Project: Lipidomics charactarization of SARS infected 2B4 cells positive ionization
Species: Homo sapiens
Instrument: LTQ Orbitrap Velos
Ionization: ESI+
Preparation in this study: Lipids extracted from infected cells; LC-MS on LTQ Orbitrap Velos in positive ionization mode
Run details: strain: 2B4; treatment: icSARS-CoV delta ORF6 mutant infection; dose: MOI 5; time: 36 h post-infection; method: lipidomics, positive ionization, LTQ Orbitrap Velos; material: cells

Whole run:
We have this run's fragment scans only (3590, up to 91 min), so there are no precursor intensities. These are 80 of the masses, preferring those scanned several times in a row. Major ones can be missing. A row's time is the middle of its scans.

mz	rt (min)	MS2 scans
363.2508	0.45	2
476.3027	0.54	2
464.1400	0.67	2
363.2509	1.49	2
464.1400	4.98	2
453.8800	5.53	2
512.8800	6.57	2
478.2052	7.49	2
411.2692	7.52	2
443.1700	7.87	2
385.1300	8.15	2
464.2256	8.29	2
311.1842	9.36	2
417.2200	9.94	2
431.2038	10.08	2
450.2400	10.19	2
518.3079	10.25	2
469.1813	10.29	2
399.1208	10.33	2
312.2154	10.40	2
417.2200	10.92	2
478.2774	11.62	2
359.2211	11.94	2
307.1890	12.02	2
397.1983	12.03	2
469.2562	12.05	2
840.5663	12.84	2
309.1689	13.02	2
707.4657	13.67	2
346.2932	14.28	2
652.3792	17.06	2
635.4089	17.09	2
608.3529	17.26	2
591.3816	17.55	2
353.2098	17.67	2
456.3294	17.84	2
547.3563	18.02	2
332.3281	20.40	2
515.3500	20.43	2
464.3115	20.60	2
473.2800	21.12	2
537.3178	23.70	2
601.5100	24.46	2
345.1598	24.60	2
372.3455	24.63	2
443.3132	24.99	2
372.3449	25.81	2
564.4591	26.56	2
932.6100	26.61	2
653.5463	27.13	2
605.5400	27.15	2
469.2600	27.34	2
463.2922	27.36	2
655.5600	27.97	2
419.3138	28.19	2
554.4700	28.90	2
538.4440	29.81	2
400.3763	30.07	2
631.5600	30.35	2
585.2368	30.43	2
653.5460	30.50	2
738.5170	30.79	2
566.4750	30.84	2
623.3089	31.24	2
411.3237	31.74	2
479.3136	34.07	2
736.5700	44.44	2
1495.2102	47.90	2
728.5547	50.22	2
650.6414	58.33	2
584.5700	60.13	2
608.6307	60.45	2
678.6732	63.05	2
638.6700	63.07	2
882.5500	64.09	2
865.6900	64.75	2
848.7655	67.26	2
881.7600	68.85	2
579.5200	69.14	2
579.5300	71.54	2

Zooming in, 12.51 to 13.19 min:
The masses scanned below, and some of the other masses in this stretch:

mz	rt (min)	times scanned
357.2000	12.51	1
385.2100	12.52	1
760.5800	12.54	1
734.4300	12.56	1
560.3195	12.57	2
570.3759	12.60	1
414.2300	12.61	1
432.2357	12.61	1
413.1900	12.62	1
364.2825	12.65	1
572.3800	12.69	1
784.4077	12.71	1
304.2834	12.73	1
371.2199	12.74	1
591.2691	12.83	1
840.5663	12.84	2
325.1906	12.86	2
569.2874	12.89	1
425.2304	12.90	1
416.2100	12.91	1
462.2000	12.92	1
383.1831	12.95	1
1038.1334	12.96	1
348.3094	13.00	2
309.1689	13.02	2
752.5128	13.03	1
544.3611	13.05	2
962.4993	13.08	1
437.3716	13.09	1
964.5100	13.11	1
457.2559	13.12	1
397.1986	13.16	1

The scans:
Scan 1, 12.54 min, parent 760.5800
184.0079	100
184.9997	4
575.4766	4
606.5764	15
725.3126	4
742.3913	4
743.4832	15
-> Ion formula probably C42H83NO8P+. A better scan would help confirm this.

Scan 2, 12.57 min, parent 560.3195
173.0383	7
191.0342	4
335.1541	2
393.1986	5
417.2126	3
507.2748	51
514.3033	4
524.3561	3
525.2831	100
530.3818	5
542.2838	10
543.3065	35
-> Ion formula probably C31H46NO8+. A better scan would help confirm this. (p = 0.71).
Assigned peaks:
525.2831 C31H41O7+ (H2O + NH3 lost)

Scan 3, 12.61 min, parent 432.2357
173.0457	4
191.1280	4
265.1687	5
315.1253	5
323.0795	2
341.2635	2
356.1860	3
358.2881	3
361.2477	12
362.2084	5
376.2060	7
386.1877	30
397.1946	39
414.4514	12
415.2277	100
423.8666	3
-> Ion formula probably C24H34NO6+. A better scan would help confirm this. Much of the strong signal is not assigned to this ion.

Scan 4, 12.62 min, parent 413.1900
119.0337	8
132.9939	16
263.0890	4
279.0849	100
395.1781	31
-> Ion formula probably C22H30NaO6+. A better scan would help confirm this. (p = 0.68).
Assigned peaks:
119.0337 C4H7O4+
279.0849 C14H15O6+

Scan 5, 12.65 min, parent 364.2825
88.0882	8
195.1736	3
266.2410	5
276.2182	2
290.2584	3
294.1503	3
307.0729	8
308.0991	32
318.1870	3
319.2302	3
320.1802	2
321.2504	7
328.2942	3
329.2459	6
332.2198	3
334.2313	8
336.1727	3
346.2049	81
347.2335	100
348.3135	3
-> Ion formula probably C22H38NO3+. Much of the strong signal is not assigned to this ion.

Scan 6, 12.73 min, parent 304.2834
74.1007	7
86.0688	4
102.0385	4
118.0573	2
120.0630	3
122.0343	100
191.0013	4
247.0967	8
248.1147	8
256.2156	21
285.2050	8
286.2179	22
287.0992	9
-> Ion formula probably C17H38NO3+. A better scan would help confirm this. Much of the strong signal is not assigned to this ion.

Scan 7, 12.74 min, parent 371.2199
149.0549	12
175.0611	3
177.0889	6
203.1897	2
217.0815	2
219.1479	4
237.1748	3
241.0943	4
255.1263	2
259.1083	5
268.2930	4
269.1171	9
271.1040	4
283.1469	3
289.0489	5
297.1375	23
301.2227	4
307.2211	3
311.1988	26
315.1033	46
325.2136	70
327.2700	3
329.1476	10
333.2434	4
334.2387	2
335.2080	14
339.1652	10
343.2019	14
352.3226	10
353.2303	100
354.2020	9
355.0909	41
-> Ion formula probably C23H31O4+. Much of the strong signal is not assigned to this ion.

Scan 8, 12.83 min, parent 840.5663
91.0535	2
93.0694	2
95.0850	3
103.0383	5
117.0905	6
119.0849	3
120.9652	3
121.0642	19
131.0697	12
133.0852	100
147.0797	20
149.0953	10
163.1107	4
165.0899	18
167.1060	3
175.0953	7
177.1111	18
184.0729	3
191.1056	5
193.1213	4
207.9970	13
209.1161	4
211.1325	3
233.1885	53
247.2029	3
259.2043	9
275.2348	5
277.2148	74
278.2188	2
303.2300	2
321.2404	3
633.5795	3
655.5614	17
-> Ion C42H82NO15+, likely [M+NH4]+ of C42H78O15; structure open. (p = 0.89).
Candidates for C42H78O15 [M+NH4]+, with the chance of each:
Triton X-100.14, CC(C)(C)CC(C)(C)c1ccc(OCCOCCOCCOCCOCCOCCOCCOCCOCCOCCOCCOCCOCCOCCO)cc1: 0.45
CCCCCCCCc1ccc(OCCOCCOCCOCCOCCOCCOCCOCCOCCOCCOCCOCCOCCOCCO)cc1: 0.15
other: 0.40
Assigned peaks:
103.0383 C4H7O3+
117.0905 C6H13O2+
121.0642 C8H9O+
131.0697 C6H11O3+
133.0852 C6H13O3+
147.0797 C10H11O+
149.0953 C10H13O+
163.1107 C11H15O+
165.0899 C10H13O2+
175.0953 C8H15O4+
177.1111 C8H17O4+
191.1056 C12H15O2+
209.1161 C12H17O3+
233.1885 C16H25O+
259.2043 C18H27O+
275.2348 C19H31O+
277.2148 C18H29O2+

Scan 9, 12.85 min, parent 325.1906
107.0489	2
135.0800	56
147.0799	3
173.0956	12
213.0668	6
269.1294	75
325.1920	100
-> Precursor loses C4H8 to 269.1294. Small ions: 135.0800 C9H11O+. Tentative formulas, best first: C18H30O3P+, score 0.23; C19H30ClO2+, score 0.12. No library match.

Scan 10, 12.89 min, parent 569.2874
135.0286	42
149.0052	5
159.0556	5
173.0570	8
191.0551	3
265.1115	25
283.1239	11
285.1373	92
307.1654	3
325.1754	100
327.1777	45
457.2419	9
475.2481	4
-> Ion formula probably C36H41O6+. A better scan would help confirm this. Much of the strong signal is not assigned to this ion.

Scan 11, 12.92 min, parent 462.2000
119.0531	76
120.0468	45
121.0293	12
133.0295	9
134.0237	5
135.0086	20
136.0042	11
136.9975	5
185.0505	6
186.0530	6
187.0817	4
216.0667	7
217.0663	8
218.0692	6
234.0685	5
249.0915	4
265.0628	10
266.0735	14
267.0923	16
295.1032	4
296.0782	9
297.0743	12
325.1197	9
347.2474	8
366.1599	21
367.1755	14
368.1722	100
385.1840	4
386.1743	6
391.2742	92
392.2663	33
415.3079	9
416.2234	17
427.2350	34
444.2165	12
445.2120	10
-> Ion formula probably C26H28N3O5+. Much of the strong signal is not assigned to this ion.

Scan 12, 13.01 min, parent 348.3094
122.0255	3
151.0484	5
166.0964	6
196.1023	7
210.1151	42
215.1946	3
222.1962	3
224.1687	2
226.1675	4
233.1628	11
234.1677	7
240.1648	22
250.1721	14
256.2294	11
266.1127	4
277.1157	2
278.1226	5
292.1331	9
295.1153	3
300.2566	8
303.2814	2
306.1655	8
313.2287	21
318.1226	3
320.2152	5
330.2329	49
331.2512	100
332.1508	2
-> The ion is C19H42NO4+. A better scan would help confirm this. Much of the strong signal is not assigned to this ion.

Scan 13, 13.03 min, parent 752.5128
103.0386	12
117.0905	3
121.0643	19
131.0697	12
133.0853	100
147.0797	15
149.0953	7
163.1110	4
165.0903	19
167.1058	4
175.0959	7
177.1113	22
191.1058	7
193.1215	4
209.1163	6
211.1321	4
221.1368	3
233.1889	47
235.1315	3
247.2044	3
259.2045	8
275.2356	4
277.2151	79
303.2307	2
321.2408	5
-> Tentatively CC(C)(C)CC(C)(C)c1ccc(OCCOCCOCCOCCOCCOCCOCCOCCOCCOCCOCCOCCO)cc1 or a related isomer (C38H70O13, [M+NH4]+). (p = 0.51).
Candidates for C38H70O13 [M+NH4]+, with the chance of each:
CC(C)(C)CC(C)(C)c1ccc(OCCOCCOCCOCCOCCOCCOCCOCCOCCOCCOCCOCCO)cc1: 0.42
CCCCCCCCc1ccc(OCCOCCOCCOCCOCCOCCOCCOCCOCCOCCOCCOCCO)cc1: 0.17
other: 0.41
Assigned peaks:
103.0386 C4H7O3+
121.0643 C8H9O+
131.0697 C6H11O3+
133.0853 C6H13O3+
147.0797 C10H11O+
149.0953 C10H13O+
163.1110 C11H15O+
165.0903 C10H13O2+
167.1058 C10H15O2+
175.0959 C8H15O4+
177.1113 C8H17O4+
191.1058 C12H15O2+
193.1215 C12H17O2+
209.1163 C12H17O3+
211.1321 C12H19O3+
233.1889 C16H25O+
259.2045 C18H27O+
275.2356 C19H31O+
277.2151 C18H29O2+
321.2408 C20H33O3+

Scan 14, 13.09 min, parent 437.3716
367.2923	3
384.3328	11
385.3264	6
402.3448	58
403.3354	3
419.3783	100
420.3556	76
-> Ion formula probably C26H49N2O3+. A better scan would help confirm this. Much of the strong signal is not assigned to this ion.

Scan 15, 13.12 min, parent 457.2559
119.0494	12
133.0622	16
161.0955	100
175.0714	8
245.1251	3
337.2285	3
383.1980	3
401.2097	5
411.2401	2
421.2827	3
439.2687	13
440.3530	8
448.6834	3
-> Ion formula probably C27H37O6+. (p = 0.61).
Assigned peaks:
119.0494 C8H7O+
161.0955 C11H13O+

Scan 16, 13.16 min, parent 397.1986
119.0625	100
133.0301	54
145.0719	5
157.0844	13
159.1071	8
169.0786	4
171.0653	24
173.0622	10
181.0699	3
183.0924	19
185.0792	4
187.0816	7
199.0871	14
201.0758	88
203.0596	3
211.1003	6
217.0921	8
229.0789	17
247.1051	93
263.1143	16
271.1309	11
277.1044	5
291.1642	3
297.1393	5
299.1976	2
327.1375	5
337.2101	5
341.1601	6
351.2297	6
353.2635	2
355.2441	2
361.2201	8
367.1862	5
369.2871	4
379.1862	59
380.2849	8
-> Ion formula probably C24H29O5+. A better scan would help confirm this. Much of the strong signal is not assigned to this ion.

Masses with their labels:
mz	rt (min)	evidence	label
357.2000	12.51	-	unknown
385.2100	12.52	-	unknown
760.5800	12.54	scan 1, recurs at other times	tentatively C42H83NO8P+ (perhaps background, or a peak's tail)
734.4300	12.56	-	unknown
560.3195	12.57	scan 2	tentatively C31H46NO8+
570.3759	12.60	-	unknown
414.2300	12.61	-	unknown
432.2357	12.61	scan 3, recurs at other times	tentatively C24H34NO6+ (the spectrum may be mixed) (perhaps background, or a peak's tail)
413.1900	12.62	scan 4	tentatively C22H30NaO6+
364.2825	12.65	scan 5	tentatively C22H38NO3+ (the spectrum may be mixed)
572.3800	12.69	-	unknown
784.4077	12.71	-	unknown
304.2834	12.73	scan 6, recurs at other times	tentatively C17H38NO3+ (the spectrum may be mixed) (perhaps background, or a peak's tail)
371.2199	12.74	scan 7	tentatively C23H31O4+ (the spectrum may be mixed)
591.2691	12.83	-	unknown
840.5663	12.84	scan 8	probably C42H78O15 [M+NH4]+
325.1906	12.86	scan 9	unknown
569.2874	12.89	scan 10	tentatively C36H41O6+ (the spectrum may be mixed)
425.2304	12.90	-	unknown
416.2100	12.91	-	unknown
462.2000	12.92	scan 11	tentatively C26H28N3O5+ (the spectrum may be mixed)
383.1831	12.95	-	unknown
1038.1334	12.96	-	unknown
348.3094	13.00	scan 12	probably C19H42NO4+ (the spectrum may be mixed)
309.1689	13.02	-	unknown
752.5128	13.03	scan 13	tentatively CC(C)(C)CC(C)(C)c1ccc(OCCOCCOCCOCCOCCOCCOCCOCCOCCOCCOCCOCCO)cc1 or an isomer, C38H70O13 [M+NH4]+, usually a lab contaminant
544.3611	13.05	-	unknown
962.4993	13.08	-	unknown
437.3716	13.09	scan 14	tentatively C26H49N2O3+ (the spectrum may be mixed)
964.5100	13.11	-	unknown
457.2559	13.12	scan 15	tentatively C27H37O6+
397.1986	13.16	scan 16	tentatively C24H29O5+ (the spectrum may be mixed)